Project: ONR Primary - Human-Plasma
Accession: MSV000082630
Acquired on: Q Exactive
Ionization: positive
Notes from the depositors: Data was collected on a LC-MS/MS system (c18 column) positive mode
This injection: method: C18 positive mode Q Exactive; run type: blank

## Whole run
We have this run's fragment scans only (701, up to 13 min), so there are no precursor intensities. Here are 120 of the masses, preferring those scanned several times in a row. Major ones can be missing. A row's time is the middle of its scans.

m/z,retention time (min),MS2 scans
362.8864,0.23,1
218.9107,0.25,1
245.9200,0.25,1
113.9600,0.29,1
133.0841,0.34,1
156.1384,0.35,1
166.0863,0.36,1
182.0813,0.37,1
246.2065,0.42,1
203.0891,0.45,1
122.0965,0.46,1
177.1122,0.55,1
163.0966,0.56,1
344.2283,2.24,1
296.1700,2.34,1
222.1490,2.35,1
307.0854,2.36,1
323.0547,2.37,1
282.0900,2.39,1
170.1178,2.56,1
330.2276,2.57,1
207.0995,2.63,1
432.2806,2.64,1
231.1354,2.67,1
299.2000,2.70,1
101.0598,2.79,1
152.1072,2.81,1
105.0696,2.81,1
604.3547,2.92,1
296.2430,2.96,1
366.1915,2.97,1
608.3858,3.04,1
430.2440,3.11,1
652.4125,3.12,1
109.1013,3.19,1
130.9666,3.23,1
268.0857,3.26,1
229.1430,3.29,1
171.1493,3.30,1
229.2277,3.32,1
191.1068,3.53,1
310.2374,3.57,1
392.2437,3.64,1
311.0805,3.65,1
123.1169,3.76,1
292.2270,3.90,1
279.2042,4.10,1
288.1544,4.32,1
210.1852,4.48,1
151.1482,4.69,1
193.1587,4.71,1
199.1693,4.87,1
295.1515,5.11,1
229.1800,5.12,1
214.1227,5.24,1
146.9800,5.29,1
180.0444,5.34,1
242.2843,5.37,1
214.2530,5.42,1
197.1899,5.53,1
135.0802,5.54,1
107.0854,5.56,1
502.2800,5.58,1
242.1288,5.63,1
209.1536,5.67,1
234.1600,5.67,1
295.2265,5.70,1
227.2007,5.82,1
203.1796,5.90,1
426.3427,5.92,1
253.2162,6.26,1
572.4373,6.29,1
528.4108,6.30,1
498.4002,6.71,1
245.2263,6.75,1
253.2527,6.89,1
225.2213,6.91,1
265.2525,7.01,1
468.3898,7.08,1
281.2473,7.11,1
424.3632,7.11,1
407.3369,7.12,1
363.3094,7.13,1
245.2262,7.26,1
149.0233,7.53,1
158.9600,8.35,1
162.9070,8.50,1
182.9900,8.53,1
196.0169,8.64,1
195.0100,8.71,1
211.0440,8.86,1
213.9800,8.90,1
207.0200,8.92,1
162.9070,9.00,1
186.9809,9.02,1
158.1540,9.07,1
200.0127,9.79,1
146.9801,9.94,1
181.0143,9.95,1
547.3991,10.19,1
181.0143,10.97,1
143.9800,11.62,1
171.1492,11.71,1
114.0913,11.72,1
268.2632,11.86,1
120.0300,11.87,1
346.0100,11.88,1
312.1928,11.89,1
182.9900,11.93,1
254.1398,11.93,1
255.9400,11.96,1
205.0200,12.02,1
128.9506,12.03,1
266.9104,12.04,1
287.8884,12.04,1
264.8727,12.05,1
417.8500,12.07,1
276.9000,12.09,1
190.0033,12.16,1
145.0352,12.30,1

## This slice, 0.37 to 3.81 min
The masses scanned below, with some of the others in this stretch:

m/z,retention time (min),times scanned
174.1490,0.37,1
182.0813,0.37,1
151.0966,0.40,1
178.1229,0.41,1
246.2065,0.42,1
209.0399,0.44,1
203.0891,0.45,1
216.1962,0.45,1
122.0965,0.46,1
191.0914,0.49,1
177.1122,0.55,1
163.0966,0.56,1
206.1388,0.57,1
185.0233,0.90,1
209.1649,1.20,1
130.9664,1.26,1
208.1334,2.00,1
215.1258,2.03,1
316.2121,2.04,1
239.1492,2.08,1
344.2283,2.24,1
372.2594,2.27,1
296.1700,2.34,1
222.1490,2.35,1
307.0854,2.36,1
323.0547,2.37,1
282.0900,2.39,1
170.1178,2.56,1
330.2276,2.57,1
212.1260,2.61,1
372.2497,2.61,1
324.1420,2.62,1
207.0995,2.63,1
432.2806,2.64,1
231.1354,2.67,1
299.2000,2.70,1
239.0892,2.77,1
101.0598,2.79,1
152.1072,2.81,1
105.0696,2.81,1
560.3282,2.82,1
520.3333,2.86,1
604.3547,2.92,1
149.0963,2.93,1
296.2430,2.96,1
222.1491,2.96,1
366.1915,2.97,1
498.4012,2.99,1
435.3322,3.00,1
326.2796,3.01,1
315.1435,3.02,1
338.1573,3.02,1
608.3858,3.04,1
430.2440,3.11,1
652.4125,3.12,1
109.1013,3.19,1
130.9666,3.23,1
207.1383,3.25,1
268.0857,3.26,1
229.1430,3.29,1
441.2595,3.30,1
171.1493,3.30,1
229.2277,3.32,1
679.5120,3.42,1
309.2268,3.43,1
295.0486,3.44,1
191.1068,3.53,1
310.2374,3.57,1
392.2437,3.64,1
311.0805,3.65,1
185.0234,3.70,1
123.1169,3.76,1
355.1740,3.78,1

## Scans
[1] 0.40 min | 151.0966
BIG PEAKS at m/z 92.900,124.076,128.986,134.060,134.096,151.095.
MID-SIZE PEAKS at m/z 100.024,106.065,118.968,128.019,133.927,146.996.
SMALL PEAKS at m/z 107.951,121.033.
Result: Tentative composition C6H15O4+.

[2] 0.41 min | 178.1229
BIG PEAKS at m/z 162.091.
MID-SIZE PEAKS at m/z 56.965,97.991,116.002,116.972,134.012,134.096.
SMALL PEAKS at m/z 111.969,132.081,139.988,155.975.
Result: Composition C11H16NO+; not identified further. Much of the strong signal is not assigned to this ion.

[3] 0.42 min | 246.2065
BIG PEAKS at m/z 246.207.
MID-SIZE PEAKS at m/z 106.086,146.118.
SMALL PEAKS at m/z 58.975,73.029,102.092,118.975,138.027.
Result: Ion C13H28NO3+, likely [M+H]+ of C13H27NO3; structure open.
Annotated peaks: m/z 73.029 C3H5O2+ loss of C10H23NO; m/z 102.092 C5H12NO+ loss of C8H16O2; m/z 106.086 C4H12NO2+ loss of C9H16O; m/z 146.118 C7H16NO2+ loss of C6H12O; m/z 246.207 C13H28NO3+ (precursor)
Candidates for C13H27NO3 [M+H]+, with the chance of each: CC1(C)CC(O)CC(C)(C)N1CCOCCO (in silico) 0.18; CC1(C)CC(OCCO)CC(C)(C)N1CCO 0.05; CC(C)(O)CON1C(C)(C)CC(O)CC1(C)C 0.03; none of these 0.74

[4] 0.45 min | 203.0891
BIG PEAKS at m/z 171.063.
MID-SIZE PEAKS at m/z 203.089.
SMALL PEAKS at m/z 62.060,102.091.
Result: Tentative composition C7H16NaO5+.
Annotated peaks: m/z 171.063 C6H12NaO4+ loss of CH4O; m/z 203.089 C7H16NaO5+ (precursor)

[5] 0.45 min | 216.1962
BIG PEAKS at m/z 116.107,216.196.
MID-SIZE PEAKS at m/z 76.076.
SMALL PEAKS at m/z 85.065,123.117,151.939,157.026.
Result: Ion C12H26NO2+, likely [M+H]+ of C12H25NO2; structure open.
Annotated peaks: m/z 76.076 C3H10NO+ loss of C9H16O; m/z 116.107 C6H14NO+ loss of C6H12O; m/z 216.196 C12H26NO2+ (precursor)

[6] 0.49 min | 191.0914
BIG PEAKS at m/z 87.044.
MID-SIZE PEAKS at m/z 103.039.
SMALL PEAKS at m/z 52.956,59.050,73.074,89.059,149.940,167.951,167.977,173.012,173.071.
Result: Composition C8H15O5+; not identified further.
Annotated peaks: m/z 59.050 C3H7O+ loss of C5H8O4; m/z 87.044 C4H7O2+ loss of C4H8O3; m/z 89.059 C4H9O2+ loss of C4H6O3; m/z 103.039 C4H7O3+ loss of C4H8O2
Candidates for C8H14O5 [M+H]+, with the chance of each: 2-(1,3-dioxolan-2-ylmethoxymethyl)-1,3-dioxolane, C1COC(COCC2OCCO2)O1 0.31; 2-[2-[2-(2-hydroxyethoxy)ethenoxy]ethenoxy]ethanol, OCCOC=COC=COCCO 0.04; none of these 0.65

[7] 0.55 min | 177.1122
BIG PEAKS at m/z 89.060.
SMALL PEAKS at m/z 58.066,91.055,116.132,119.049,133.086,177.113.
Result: Composition C8H17O4+; not identified further.
Annotated peaks: m/z 89.060 C4H9O2+ loss of C4H8O2; m/z 133.086 C6H13O3+ loss of C2H4O; m/z 177.113 C8H17O4+ (precursor)

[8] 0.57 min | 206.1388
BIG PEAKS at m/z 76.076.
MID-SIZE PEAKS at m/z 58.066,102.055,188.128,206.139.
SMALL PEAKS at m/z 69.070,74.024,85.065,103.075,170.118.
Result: [M+H]+, C9H19NO4, CC(C)(CO)C(O)C(=O)NCCCO, Dexpanthenol [level 2]. Compound class: Lipids and lipid-like molecules / Fatty Acyls.
Annotated peaks: m/z 58.066 C3H8N+ loss of C6H12O4; m/z 69.070 C5H9+ loss of C4H11NO4; m/z 74.024 C2H4NO2+ loss of C7H16O2; m/z 76.076 C3H10NO+ loss of C6H10O3; m/z 85.065 C5H9O+ loss of C4H11NO3; m/z 102.055 C4H8NO2+ loss of C5H12O2; m/z 103.075 C5H11O2+ loss of C4H9NO2; m/z 170.118 C9H16NO2+ loss of 2 H2O; m/z 188.128 C9H18NO3+ loss of H2O; m/z 206.139 C9H20NO4+ (precursor)

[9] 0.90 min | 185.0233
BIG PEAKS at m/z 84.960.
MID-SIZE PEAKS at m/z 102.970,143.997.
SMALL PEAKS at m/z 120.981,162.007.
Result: Probably not a sample metabolite as such: calcium adduct ion, CaC5H9N2O3+.

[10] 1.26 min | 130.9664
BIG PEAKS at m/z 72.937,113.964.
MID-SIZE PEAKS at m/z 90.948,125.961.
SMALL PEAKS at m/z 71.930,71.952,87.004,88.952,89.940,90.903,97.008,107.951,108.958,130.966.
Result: Likely inorganic or metal-containing ion.

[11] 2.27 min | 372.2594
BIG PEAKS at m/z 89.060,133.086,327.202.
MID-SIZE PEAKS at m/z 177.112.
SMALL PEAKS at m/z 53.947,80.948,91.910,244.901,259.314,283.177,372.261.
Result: Ion C16H38NO8+, likely [M+NH4]+ of C16H34O8; structure open. Class: Organooxygen compounds.
Annotated peaks: m/z 89.060 C4H9O2+; m/z 133.086 C6H13O3+; m/z 177.112 C8H17O4+; m/z 283.177 C12H27O7+ loss of C4H11NO; m/z 327.202 C14H31O8+ loss of C2H7N; m/z 372.261 C16H38NO8+ (precursor)
Candidates for C16H34O8 [M+NH4]+, with the chance of each: CCOCCOCCOCCOCCOCCOCCOCCO 0.20; none of these 0.80

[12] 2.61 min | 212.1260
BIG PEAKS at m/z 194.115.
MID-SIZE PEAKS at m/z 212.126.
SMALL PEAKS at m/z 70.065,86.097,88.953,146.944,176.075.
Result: Losses from the precursor: H2O to 194.115. Small ions: 86.097 C5H12N+, 70.065 C4H8N+. Candidate ion formulas, none certain: C9H19NNaO3+, score 0.20. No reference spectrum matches.

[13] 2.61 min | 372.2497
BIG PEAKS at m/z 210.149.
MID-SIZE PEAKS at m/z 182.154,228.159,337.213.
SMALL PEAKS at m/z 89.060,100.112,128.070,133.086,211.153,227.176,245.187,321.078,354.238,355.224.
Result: Ion C18H34N3O5+, likely [M+H]+ of C18H33N3O5; structure open. Class: Fatty Acyls.
Annotated peaks: m/z 100.112 C6H14N+; m/z 128.070 C6H10NO2+; m/z 182.154 C11H20NO+ loss of C7H14N2O4; m/z 210.149 C12H20NO2+ loss of C6H14N2O3; m/z 227.176 C12H23N2O2+ loss of C6H11NO3; m/z 228.159 C12H22NO3+ loss of C6H12N2O2; m/z 245.187 C12H25N2O3+ loss of C6H9NO2; m/z 337.213 C18H29N2O4+ loss of H2O + NH3; m/z 354.238 C18H32N3O4+ loss of H2O; m/z 355.224 C18H31N2O5+ loss of NH3

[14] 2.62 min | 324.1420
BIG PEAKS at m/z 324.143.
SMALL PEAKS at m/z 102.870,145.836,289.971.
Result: Tentative composition C20H22NOS+.

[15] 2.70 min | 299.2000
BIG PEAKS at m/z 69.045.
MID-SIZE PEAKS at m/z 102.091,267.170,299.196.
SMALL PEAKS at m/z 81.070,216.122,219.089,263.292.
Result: Small ions: 81.070 C6H9+, 69.045 C3H5N2+. No formula scored well. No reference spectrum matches.

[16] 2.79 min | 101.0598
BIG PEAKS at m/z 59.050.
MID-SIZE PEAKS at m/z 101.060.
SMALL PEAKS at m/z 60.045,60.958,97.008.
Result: Composition C5H9O2+; not identified further. May be an in-source fragment.
Annotated peaks: m/z 59.050 C3H7O+ loss of C2H2O; m/z 101.060 C5H9O2+ (precursor)

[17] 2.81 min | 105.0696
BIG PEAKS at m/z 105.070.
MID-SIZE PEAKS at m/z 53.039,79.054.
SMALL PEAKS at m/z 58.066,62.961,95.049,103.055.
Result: Composition C8H9+; not identified further.
Annotated peaks: m/z 53.039 C4H5+ loss of C4H4; m/z 79.054 C6H7+ loss of C2H2; m/z 105.070 C8H9+ (precursor)

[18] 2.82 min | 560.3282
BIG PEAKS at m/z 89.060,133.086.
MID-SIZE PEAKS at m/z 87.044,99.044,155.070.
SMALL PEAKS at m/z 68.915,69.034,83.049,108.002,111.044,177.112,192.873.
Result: Ion C24H50NO13+, likely [M+NH4]+ of C24H46O13; structure open.
Annotated peaks: m/z 69.034 C4H5O+; m/z 83.049 C5H7O+; m/z 87.044 C4H7O2+; m/z 89.060 C4H9O2+; m/z 99.044 C5H7O2+; m/z 111.044 C6H7O2+; m/z 133.086 C6H13O3+; m/z 155.070 C8H11O3+; m/z 177.112 C8H17O4+

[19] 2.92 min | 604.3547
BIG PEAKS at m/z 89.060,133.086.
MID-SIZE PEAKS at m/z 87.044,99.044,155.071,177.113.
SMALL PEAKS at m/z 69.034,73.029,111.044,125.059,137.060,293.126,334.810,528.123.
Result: Ion C26H54NO14+, likely [M+NH4]+ of C26H50O14; structure open.
Annotated peaks: m/z 69.034 C4H5O+; m/z 73.029 C3H5O2+; m/z 87.044 C4H7O2+; m/z 89.060 C4H9O2+; m/z 99.044 C5H7O2+; m/z 111.044 C6H7O2+; m/z 125.059 C7H9O2+; m/z 133.086 C6H13O3+; m/z 137.060 C8H9O2+; m/z 155.071 C8H11O3+; m/z 177.113 C8H17O4+
Candidates for C26H50O14 [M+NH4]+, with the chance of each: OCCOCCOCCOCCOCCOC1COC2C(OCCOCCOCCOCCOCCO)COC12 (in silico) 0.11; OCCOCCOCCOCCOCCOCCOC1COC2C(OCCOCCOCCOCCO)COC12 (in silico) 0.04; none of these 0.85

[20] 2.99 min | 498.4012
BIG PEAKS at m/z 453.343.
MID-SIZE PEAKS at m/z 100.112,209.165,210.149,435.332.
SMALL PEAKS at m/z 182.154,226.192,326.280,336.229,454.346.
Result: Losses from the precursor: C2H7N to 453.343. Small ions: 100.112 C6H14N+. No formula scored well. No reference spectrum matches.

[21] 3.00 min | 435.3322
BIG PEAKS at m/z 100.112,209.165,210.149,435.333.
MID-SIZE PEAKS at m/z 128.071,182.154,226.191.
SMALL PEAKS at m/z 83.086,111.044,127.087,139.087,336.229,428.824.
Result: Ion C24H43N4O3+, likely [M+H]+ of C24H42N4O3; structure open.
Annotated peaks: m/z 83.086 C6H11+; m/z 100.112 C6H14N+; m/z 111.044 C6H7O2+; m/z 127.087 C6H11N2O+; m/z 128.071 C6H10NO2+; m/z 139.087 C7H11N2O+; m/z 182.154 C11H20NO+; m/z 209.165 C12H21N2O+; m/z 210.149 C12H20NO2+; m/z 226.191 C12H24N3O+; m/z 336.229 C18H30N3O3+ loss of C6H13N; m/z 435.333 C24H43N4O3+ (precursor)

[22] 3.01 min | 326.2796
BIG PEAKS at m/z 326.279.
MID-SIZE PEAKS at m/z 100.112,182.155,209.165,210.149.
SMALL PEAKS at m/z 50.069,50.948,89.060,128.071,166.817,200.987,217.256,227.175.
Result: Ion C18H36N3O2+, likely [M+H]+ of C18H35N3O2; structure open.
Annotated peaks: m/z 100.112 C6H14N+; m/z 128.071 C6H10NO2+ loss of C12H26N2; m/z 182.155 C11H20NO+ loss of C7H16N2O; m/z 209.165 C12H21N2O+ loss of C6H15NO; m/z 210.149 C12H20NO2+ loss of C6H16N2; m/z 227.175 C12H23N2O2+ loss of C6H13N; m/z 326.279 C18H36N3O2+ (precursor)
Candidates for C18H35N3O2 [M+H]+, with the chance of each: C=CCCCCNC(=O)CCCCC(=O)NCCCCCCN (in silico) 0.13; none of these 0.87

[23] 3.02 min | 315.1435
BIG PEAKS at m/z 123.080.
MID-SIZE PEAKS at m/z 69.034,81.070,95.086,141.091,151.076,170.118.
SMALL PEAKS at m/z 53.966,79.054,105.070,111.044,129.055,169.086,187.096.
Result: Losses from the precursor: C6H10O4 to 169.086. Small ions: 170.118 C9H16NO2+, 141.091 C8H13O2+, 129.055 C6H9O3+, 105.070 C8H9+, 95.086 C7H11+, 81.070 C6H9+, 79.054 C6H7+, 69.034 C4H5O+. No formula scored well. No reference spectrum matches.

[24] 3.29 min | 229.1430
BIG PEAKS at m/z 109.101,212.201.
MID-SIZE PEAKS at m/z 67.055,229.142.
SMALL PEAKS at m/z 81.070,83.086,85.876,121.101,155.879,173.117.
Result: Tentative composition C12H21O4+. The call may need more than this one scan.

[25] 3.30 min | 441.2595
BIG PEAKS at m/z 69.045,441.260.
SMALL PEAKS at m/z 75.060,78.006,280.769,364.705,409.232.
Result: Small ions: 69.045 C3H5N2+. Candidate ion formulas, none certain: C22H37N2O7+, score 0.13. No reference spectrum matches.

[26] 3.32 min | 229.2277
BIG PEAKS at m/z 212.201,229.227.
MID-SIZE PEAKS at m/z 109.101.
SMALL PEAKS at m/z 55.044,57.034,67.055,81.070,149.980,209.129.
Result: Ion C13H29N2O+, likely [M+H]+ of C13H28N2O; structure open.
Annotated peaks: m/z 57.034 C3H5O+ loss of C10H24N2; m/z 67.055 C5H7+; m/z 81.070 C6H9+; m/z 109.101 C8H13+; m/z 212.201 C13H26NO+ loss of NH3; m/z 229.227 C13H29N2O+ (precursor)

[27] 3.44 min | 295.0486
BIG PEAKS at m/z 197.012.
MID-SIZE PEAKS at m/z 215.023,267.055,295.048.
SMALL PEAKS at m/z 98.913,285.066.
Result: Likely metal adduct ion.

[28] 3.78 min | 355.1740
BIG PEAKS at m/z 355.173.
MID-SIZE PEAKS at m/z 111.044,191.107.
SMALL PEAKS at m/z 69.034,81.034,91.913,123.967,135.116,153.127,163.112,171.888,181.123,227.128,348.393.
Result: Small ions: 163.112 C11H15O+, 135.116 C10H15+, 111.044 C6H7O2+, 81.034 C5H5O+, 69.034 C4H5O+. Candidate ion formulas, none certain: C18H27O7+, score 0.29. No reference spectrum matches.

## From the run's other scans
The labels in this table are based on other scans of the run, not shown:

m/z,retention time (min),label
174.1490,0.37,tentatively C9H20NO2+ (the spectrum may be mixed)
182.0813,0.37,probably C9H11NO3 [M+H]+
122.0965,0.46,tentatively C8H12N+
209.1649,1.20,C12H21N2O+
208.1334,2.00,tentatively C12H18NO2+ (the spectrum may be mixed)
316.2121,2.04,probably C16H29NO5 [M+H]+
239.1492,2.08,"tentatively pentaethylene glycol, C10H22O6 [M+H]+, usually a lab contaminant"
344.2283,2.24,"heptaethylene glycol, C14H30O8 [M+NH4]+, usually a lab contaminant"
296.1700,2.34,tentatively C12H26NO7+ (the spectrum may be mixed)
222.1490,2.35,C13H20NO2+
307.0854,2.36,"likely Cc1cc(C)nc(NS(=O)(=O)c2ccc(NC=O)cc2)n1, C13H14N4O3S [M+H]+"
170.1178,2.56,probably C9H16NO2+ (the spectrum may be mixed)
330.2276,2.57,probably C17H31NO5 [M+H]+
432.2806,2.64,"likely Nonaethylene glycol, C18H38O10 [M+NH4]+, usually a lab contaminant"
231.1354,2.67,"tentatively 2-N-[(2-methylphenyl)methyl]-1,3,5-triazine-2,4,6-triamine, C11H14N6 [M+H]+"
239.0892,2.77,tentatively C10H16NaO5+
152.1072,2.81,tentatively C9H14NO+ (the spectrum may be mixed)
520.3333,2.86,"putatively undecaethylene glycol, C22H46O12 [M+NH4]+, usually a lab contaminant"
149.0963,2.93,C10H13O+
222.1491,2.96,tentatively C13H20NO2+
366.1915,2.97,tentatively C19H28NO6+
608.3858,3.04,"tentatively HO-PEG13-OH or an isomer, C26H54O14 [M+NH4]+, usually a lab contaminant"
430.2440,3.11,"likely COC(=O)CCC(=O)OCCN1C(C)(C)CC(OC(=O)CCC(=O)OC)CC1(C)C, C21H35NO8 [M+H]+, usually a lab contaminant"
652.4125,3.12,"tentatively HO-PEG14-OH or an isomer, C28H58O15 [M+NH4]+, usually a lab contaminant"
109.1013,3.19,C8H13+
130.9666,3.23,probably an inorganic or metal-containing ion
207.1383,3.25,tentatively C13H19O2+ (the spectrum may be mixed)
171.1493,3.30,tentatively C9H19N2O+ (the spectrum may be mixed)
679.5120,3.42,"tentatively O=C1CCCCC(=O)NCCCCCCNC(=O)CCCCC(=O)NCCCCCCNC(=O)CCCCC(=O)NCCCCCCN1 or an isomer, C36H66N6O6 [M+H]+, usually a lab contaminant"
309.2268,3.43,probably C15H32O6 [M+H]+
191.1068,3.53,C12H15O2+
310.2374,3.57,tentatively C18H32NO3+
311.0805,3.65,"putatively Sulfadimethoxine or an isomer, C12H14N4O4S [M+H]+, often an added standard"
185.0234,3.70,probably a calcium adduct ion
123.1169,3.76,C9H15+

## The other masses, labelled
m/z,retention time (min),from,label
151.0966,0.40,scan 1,tentatively C6H15O4+
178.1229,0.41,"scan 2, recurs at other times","probably C11H16NO+ (the spectrum may be mixed) (perhaps background, or a peak's tail)"
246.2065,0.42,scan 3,probably C13H27NO3 [M+H]+
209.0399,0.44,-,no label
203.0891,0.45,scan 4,tentatively C7H16NaO5+
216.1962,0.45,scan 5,probably C12H25NO2 [M+H]+
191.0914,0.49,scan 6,C8H15O5+
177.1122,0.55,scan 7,C8H17O4+
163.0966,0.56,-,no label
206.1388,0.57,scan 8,"putatively Dexpanthenol, C9H19NO4 [M+H]+"
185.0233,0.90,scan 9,probably a calcium adduct ion
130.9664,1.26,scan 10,probably an inorganic or metal-containing ion
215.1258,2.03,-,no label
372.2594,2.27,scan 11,probably C16H34O8 [M+NH4]+
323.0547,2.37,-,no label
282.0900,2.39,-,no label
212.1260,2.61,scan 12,no label
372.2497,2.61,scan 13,probably C18H33N3O5 [M+H]+
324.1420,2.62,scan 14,tentatively C20H22NOS+
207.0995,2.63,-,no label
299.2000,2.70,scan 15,no label
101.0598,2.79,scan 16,C5H9O2+
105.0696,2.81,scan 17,C8H9+
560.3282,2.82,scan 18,probably C24H46O13 [M+NH4]+
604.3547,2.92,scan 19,probably C26H50O14 [M+NH4]+
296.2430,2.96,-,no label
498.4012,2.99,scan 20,no label
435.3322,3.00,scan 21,probably C24H42N4O3 [M+H]+
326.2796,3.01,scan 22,probably C18H35N3O2 [M+H]+
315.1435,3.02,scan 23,no label
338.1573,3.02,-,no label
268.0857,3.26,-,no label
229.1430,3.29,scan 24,tentatively C12H21O4+
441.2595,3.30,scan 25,no label
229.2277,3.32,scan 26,probably C13H28N2O [M+H]+
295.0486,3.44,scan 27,probably a metal adduct ion
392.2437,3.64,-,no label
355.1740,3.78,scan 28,no label